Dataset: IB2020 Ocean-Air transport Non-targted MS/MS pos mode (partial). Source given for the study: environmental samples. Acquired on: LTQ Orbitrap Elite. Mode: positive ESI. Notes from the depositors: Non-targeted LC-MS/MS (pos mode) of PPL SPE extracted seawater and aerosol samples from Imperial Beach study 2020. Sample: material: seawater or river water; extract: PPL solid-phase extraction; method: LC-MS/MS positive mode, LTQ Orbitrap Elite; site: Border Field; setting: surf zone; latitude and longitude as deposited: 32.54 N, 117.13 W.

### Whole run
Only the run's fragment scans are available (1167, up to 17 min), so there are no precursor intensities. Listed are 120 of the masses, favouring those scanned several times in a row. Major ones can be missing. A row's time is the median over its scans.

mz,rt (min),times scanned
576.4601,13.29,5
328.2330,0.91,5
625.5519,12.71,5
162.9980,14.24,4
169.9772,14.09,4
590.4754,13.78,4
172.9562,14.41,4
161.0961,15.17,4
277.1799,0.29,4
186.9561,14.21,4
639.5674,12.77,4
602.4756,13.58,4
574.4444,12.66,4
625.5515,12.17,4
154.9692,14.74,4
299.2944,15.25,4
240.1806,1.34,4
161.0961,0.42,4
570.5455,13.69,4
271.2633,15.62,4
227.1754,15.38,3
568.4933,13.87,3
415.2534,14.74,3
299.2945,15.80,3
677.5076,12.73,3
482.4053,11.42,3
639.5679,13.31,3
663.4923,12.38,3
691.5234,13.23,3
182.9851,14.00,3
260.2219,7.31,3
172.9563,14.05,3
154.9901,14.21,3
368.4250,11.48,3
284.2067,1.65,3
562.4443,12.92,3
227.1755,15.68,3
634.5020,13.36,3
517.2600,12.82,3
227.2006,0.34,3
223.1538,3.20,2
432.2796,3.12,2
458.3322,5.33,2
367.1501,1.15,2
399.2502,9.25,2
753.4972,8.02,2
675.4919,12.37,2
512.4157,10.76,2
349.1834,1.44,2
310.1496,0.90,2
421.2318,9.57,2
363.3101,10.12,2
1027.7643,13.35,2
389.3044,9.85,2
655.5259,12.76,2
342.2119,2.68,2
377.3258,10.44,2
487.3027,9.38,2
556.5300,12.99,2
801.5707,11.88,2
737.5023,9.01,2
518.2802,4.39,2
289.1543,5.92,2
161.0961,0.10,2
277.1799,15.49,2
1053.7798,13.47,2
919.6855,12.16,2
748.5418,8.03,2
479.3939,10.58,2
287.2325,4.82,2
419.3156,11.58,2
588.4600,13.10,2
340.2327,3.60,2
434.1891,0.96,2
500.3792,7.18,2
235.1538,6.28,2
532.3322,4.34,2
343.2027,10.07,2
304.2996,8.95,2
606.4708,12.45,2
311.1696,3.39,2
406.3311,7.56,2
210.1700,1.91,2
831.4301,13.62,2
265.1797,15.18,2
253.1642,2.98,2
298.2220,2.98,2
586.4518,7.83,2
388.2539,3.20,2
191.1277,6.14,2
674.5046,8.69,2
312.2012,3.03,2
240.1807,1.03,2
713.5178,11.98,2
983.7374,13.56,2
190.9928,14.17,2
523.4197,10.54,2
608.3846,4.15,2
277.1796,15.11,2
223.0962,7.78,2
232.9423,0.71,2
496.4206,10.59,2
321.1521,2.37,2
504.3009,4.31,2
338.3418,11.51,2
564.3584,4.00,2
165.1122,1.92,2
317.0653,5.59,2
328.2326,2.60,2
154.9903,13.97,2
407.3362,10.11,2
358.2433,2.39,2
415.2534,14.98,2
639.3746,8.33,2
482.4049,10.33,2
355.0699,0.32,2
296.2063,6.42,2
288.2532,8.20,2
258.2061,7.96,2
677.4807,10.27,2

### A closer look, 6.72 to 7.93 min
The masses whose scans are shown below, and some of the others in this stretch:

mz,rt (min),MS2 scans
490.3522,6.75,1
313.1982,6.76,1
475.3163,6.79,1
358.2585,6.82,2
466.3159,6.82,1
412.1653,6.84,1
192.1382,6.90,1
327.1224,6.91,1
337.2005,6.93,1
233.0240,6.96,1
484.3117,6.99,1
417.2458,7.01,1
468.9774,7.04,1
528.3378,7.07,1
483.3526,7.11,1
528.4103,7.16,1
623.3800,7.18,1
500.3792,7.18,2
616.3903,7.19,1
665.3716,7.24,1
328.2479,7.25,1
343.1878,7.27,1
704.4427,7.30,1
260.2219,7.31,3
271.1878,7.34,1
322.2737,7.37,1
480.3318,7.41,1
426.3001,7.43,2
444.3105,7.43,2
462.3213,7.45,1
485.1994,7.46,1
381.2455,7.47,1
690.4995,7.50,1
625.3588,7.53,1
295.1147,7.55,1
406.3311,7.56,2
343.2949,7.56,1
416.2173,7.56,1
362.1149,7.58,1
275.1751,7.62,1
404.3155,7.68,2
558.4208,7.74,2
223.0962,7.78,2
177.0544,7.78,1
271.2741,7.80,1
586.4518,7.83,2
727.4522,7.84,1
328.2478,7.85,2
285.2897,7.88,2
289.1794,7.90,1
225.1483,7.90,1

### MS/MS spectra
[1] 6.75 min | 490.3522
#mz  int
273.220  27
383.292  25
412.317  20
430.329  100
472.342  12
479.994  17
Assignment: Assigned product ions: 430.329 C27H44NO3+, 383.292 C26H39O2+, 273.220 C19H29O+. Composition C29H48NO5+; not identified further.

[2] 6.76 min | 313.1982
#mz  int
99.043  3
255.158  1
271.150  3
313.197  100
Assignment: Assigned product ions: 271.150 C12H24NaO5+, 99.043 C5H7O2+. Likely formula C15H30O5 ([M+Na]+, ion C15H30NaO5+).

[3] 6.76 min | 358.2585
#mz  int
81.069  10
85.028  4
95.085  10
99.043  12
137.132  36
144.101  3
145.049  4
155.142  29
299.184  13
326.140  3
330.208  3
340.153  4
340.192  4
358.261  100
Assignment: Formula candidates: C19H36NO5+ 0.71. Mass differences fit C3H9N to 299.184. By mass alone: 155.142 C10H19O+, 137.132 C10H17+, 99.043 C5H7O2+, 95.085 C7H11+, 81.069 C6H9+.

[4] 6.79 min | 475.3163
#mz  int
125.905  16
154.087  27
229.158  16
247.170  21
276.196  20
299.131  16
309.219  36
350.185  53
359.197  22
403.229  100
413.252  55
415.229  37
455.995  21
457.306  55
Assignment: Composition C27H43N2O5+; not identified further. This scan alone may not settle the call.

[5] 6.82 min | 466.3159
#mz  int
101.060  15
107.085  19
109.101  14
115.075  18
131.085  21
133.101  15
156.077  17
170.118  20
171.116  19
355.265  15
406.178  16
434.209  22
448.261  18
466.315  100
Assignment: Assigned product ions: 170.118 C9H16NO2+, 131.085 C10H11+, 107.085 C8H11+. Ion formula probably C26H44NO6+.

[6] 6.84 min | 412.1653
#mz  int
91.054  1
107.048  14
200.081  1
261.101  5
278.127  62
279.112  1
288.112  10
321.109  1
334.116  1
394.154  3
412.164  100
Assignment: Characteristic ions: 107.048 hydroxybenzyl. Coelenteramide, C25H21N3O3, [M+H]+, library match (level 2). SMILES O=C(Cc1ccc(O)cc1)Nc1ncc(-c2ccc(O)cc2)nc1Cc1ccccc1

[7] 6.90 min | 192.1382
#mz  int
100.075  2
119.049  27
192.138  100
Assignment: Fragments: 119.049 C8H7O+, 100.075 C5H10NO+. Composition C12H18NO+; not identified further. Class: Benzene and substituted derivatives.

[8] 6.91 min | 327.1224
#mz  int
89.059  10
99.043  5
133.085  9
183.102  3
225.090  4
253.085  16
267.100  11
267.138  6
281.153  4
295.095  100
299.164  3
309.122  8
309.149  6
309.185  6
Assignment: Fragment formulas: 295.095 C18H15O4+, 267.100 C17H15O3+, 253.085 C16H13O3+, 99.043 C5H7O2+. Composition C19H19O5+; not identified further.

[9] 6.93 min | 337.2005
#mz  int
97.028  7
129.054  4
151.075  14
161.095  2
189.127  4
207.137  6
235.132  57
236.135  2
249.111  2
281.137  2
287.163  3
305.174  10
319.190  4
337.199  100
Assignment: Assigned product ions: 305.174 C18H25O4+, 235.132 C14H19O3+, 151.075 C9H11O2+, 97.028 C5H5O2+. Composition C19H29O5+; not identified further.

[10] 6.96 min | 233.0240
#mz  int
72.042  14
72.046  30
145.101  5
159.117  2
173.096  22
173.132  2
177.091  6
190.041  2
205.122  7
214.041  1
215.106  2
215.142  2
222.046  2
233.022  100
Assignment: Unknown.

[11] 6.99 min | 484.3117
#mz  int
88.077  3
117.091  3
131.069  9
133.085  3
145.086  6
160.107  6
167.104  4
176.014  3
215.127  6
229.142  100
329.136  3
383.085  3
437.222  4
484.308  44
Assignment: Likely formula C22H42O10 ([M+NH4]+, ion C22H46NO10+). This scan alone may not settle the call.
Possible structures for C22H42O10 [M+NH4]+ (probability):
- bis[2-[2-(2-hydroxyethoxy)ethoxy]ethyl] decanedioate, O=C(CCCCCCCCC(=O)OCCOCCOCCO)OCCOCCOCCO 0.16
- O=C(O)CCCCCCCCC(=O)OCCOCCOCCOCCOCCOCCO (in silico) 0.11
- other 0.73

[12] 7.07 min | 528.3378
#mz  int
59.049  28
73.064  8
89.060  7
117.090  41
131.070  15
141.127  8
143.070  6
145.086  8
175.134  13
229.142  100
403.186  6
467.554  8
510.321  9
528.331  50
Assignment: Assigned ions: 229.142 C12H21O4+, 131.070 C6H11O3+, 117.090 C6H13O2+, 59.049 C3H7O+. Ion formula probably C24H50NO11+.

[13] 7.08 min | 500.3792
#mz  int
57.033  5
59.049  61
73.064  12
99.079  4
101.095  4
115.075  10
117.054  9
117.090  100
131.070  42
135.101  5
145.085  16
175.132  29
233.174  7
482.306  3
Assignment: Fragments: 175.132 C9H19O3+, 131.070 C6H11O3+, 117.090 C6H13O2+, 59.049 C3H7O+. [M+NH4]+ of C24H50O9, probably PPG (8), CC(O)COC(C)COC(C)COC(C)COC(C)COC(C)COC(C)COC(C)CO. Class: Organooxygen compounds.
Possible structures for C24H50O9 [M+NH4]+ (probability):
- PPG (8), CC(O)COC(C)COC(C)COC(C)COC(C)COC(C)COC(C)COC(C)CO 0.75
- CC(O)COCC(C)OC(C)(C)OC(C)COCC(C)OC(C)(C)OC(C)COCC(C)O 0.05
- other 0.20

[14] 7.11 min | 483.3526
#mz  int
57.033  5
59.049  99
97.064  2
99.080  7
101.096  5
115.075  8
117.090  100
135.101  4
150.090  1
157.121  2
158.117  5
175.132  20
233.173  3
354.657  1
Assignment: Elutes with scan 13, and the two masses fit one molecule, C24H50O9, as [M+NH4]+ there and [M+H]+ here. Assigned product ions: 117.090 C6H13O2+, 59.049 C3H7O+. [M+H]+, C24H50O9, O(CC(C)OCC(C)O)C(C)COC(C)COC(C)COC(C)COC(C)COC(C)CO, PPG (8) [level 2]

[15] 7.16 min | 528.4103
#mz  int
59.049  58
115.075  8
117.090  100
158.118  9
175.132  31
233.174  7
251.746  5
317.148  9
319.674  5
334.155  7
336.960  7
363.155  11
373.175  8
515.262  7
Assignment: Fragment formulas: 175.132 C9H19O3+, 158.118 C8H16NO2+, 117.090 C6H13O2+, 59.049 C3H7O+. Likely formula C26H54O9 ([M+NH4]+, ion C26H58NO9+). Class: Organooxygen compounds.
Possible structures for C26H54O9 [M+NH4]+ (probability):
- CCOC(C)COC(C)COC(C)COC(C)COC(C)COC(C)COC(C)COC(C)CO 0.35
- CCOCC(C)OCC(C)OCC(C)OCC(C)OCC(C)OCC(C)OCC(C)OCC(C)O 0.19
- other 0.46

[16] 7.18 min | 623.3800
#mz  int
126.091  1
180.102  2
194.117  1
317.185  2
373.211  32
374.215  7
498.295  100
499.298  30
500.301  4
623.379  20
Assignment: Ion formula probably C35H51N4O6+.

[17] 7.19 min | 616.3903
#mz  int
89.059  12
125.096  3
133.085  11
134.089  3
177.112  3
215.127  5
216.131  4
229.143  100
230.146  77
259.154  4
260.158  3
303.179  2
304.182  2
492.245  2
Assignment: Likely formula C28H54O13 ([M+NH4]+, ion C28H58NO13+). This scan alone may not settle the call.
Possible structures for C28H54O13 [M+NH4]+ (probability):
- O=C(CCCCCCCCC(=O)OCCOCCOCCOCCOCCO)OCCOCCOCCOCCO (in silico) 0.08
- O=C(O)CCCCCCCCC(=O)OCCOCCOCCOCCOCCOCCOCCOCCOCCO (in silico) 0.07
- other 0.85

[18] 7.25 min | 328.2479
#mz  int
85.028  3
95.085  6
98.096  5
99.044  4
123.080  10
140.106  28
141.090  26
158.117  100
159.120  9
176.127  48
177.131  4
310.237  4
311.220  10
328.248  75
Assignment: C18H33NO4, [M+H]+: CC(C)CC1NC(=O)CCCCCCCC(C)OC(=O)CC1O or an isomer (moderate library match).

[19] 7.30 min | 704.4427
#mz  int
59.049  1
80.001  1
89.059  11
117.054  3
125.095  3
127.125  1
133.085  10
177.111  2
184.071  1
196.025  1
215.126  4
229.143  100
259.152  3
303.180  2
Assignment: Fragments: 229.143 C12H21O4+, 133.085 C6H13O3+, 89.059 C4H9O2+. Likely formula C32H62O15 ([M+NH4]+, ion C32H66NO15+).
Possible structures for C32H62O15 [M+NH4]+ (probability):
- COC(=O)CCCCCCCC(=O)OCCOCCOCCOCCOCCOCCOCCOCCOCCOCCOCCO (in silico) 0.16
- other 0.84

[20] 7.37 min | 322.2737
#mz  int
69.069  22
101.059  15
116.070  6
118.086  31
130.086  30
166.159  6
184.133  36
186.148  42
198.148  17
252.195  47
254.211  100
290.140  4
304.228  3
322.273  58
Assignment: Peaks explained: 254.211 C15H28NO2+, 252.195 C15H26NO2+, 186.148 C10H20NO2+. Likely formula C20H35NO2 ([M+H]+, ion C20H36NO2+).

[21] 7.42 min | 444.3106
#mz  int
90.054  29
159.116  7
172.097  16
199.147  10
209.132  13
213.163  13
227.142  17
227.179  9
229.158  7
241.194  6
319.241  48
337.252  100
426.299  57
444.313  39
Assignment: Fragment formulas: 426.299 C27H40NO3+, 337.252 C24H33O+, 319.241 C24H31+. Composition C27H42NO4+; not identified further.

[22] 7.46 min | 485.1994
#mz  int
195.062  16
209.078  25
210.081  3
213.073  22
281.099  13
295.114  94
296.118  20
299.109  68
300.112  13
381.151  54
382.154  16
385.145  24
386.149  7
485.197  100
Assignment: Assigned product ions: 381.151 C17H26NaO8+, 299.109 C12H20NaO7+, 295.114 C13H20NaO6+, 209.078 C9H14NaO4+. Likely formula C21H34O11 ([M+Na]+, ion C21H34NaO11+).
Possible structures for C21H34O11 [M+Na]+ (probability):
- COC(=O)CC(C)OC(=O)CC(C)OC(=O)CC(C)OC(=O)CC(C)OC(=O)CC(C)O (in silico) 0.23
- other 0.77

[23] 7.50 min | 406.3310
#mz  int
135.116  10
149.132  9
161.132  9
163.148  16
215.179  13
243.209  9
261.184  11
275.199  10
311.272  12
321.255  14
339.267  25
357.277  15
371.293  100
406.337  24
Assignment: Fragments: 371.293 C25H39O2+, 357.277 C24H37O2+, 339.267 C24H35O+, 163.148 C12H19+. Composition C25H44NO3+; not identified further.

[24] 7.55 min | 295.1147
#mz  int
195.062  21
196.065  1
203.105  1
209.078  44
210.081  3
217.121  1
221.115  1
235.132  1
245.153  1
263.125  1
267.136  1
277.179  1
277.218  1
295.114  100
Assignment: Peaks explained: 209.078 C9H14NaO4+, 195.062 C8H12NaO4+. Likely formula C13H20O6 ([M+Na]+, ion C13H20NaO6+).
Possible structures for C13H20O6 [M+Na]+ (probability):
- CCC1CC(=O)OC(C)CC(=O)OC(C)CC(=O)O1 0.17
- CC1CCC(=O)OC(C)CC(=O)OC(C)CC(=O)O1 (in silico) 0.11
- other 0.72

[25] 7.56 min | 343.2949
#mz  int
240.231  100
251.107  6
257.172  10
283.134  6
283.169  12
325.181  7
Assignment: Composition C19H39N2O3+; not identified further. Class: Carboxylic acids and derivatives.

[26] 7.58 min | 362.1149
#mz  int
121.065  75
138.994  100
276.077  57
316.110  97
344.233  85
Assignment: Assigned ions: 276.077 C15H15ClNO2+, 138.994 C7H4ClO+, 121.065 C8H9O+. Best structure, with high confidence: bezafibrate, CC(C)(Oc1ccc(CCNC(=O)c2ccc(Cl)cc2)cc1)C(=O)O (C19H20ClNO4, [M+H]+).
Possible structures for C19H20ClNO4 [M+H]+ (probability):
- bezafibrate, CC(C)(Oc1ccc(CCNC(=O)c2ccc(Cl)cc2)cc1)C(=O)O 0.94
- other 0.06

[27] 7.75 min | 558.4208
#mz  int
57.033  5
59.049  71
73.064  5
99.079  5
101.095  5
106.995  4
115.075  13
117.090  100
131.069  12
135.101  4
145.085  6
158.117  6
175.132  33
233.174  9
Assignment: Fragment formulas: 233.174 C12H25O4+, 175.132 C9H19O3+, 131.069 C6H11O3+, 117.090 C6H13O2+, 115.075 C6H11O2+, 59.049 C3H7O+. Best structure, with high confidence: PPG (9), CC(O)COC(C)COC(C)COC(C)COC(C)COC(C)COC(C)COC(C)COC(C)CO (C27H56O10, [M+NH4]+).
Possible structures for C27H56O10 [M+NH4]+ (probability):
- PPG (9), CC(O)COC(C)COC(C)COC(C)COC(C)COC(C)COC(C)COC(C)COC(C)CO 0.93
- other 0.07

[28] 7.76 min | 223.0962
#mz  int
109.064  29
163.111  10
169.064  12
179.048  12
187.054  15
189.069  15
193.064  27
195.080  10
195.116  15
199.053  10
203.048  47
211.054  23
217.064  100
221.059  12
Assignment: Composition C12H15O4+; not identified further. This scan alone may not settle the call.

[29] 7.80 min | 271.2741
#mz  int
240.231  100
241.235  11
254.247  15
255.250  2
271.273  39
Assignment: Likely formula C16H34N2O ([M+H]+, ion C16H35N2O+).

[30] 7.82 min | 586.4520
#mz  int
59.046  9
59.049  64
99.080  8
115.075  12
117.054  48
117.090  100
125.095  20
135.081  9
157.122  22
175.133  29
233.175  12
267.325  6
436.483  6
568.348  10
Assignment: Fragments: 175.133 C9H19O3+, 117.090 C6H13O2+, 117.054 C5H9O3+, 59.049 C3H7O+. Likely formula C29H60O10 ([M+NH4]+, ion C29H64NO10+).
Possible structures for C29H60O10 [M+NH4]+ (probability):
- CCOC(C)COC(C)COC(C)COC(C)COC(C)COC(C)COC(C)COC(C)COC(C)CO 0.07
- CCOCC(C)OCC(C)OCC(C)OCC(C)OCC(C)OCC(C)OCC(C)OCC(C)OCC(C)O 0.05
- other 0.88

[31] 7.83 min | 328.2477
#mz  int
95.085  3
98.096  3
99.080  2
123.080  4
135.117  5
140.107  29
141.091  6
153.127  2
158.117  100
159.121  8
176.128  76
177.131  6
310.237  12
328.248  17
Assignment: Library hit: CC(C)CC1NC(=O)CCCCCCCC(C)OC(=O)CC1O; C18H33NO4; [M+H]+.

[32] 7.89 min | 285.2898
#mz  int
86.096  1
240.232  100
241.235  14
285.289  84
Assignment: Likely formula C17H36N2O ([M+H]+, ion C17H37N2O+).
Possible structures for C17H36N2O [M+H]+ (probability):
- N-[3-(Dimethylamino)propyl]dodecanamide, CCCCCCCCCCCC(=O)NCCCN(C)C 0.40
- N-[2-(dimethylamino)ethyl]tridecanamide, CCCCCCCCCCCCC(=O)NCCN(C)C 0.06
- N-[3-(ethylamino)propyl]dodecanamide, CCCCCCCCCCCC(=O)NCCCNCC 0.05
- other 0.49

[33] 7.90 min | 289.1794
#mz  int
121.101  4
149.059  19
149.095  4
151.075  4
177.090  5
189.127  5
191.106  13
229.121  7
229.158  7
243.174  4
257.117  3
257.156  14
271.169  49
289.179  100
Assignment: Fragment formulas: 271.169 C18H23O2+, 149.059 C9H9O2+. Composition C18H25O3+; not identified further.

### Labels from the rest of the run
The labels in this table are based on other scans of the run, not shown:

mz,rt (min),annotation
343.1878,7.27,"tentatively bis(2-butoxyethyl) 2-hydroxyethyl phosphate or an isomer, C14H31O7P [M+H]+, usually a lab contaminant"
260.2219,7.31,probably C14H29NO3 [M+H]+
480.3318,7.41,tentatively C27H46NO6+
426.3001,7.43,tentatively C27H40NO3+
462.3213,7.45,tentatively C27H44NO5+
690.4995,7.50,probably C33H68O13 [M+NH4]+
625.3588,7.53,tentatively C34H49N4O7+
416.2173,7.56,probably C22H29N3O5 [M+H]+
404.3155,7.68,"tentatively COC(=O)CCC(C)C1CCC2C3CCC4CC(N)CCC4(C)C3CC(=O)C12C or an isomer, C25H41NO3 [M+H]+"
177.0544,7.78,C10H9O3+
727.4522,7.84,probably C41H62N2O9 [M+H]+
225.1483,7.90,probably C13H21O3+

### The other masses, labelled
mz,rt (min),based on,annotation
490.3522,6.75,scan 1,C29H48NO5+
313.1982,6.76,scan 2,probably C15H30O5 [M+Na]+
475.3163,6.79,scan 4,probably C27H43N2O5+
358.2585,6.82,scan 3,unknown
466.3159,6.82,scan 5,tentatively C26H44NO6+
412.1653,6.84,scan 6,"putatively Coelenteramide, C25H21N3O3 [M+H]+"
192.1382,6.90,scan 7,C12H18NO+
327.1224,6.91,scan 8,C19H19O5+
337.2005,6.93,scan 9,C19H29O5+
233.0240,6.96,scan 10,unknown
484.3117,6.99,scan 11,probably C22H42O10 [M+NH4]+
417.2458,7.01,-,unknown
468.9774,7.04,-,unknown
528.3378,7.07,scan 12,tentatively C24H50NO11+
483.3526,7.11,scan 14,"putatively PPG (8), C24H50O9 [M+H]+, usually a lab contaminant"
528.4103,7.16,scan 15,probably C26H54O9 [M+NH4]+
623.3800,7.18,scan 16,tentatively C35H51N4O6+
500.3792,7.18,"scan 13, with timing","probably [M+NH4]+ of the molecule that gives 483.3526 (putatively PPG (8)), usually a lab contaminant"
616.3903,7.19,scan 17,probably C28H54O13 [M+NH4]+
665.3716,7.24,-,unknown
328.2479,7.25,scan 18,"tentatively CC(C)CC1NC(=O)CCCCCCCC(C)OC(=O)CC1O or an isomer, C18H33NO4 [M+H]+"
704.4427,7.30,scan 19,probably C32H62O15 [M+NH4]+
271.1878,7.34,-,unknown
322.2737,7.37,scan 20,probably C20H35NO2 [M+H]+
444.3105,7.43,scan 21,C27H42NO4+
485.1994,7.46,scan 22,probably C21H34O11 [M+Na]+
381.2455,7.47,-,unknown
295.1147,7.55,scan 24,probably C13H20O6 [M+Na]+
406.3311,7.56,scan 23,C25H44NO3+
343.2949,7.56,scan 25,C19H39N2O3+
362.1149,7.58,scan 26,"bezafibrate, C19H20ClNO4 [M+H]+"
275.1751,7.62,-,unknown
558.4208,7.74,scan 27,"PPG (9), C27H56O10 [M+NH4]+, usually a lab contaminant"
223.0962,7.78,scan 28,probably C12H15O4+
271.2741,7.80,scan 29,probably C16H34N2O [M+H]+
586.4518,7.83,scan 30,probably C29H60O10 [M+NH4]+
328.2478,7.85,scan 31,"putatively CC(C)CC1NC(=O)CCCCCCCC(C)OC(=O)CC1O, C18H33NO4 [M+H]+"
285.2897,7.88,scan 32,probably C17H36N2O [M+H]+
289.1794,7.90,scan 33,C18H25O3+

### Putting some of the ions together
- At 7.11 min, 2 masses probably come from one molecule, putatively PPG (8) (C24H50O9), usually a lab contaminant: 483.3526 [M+H]+ and 500.3792 [M+NH4]+.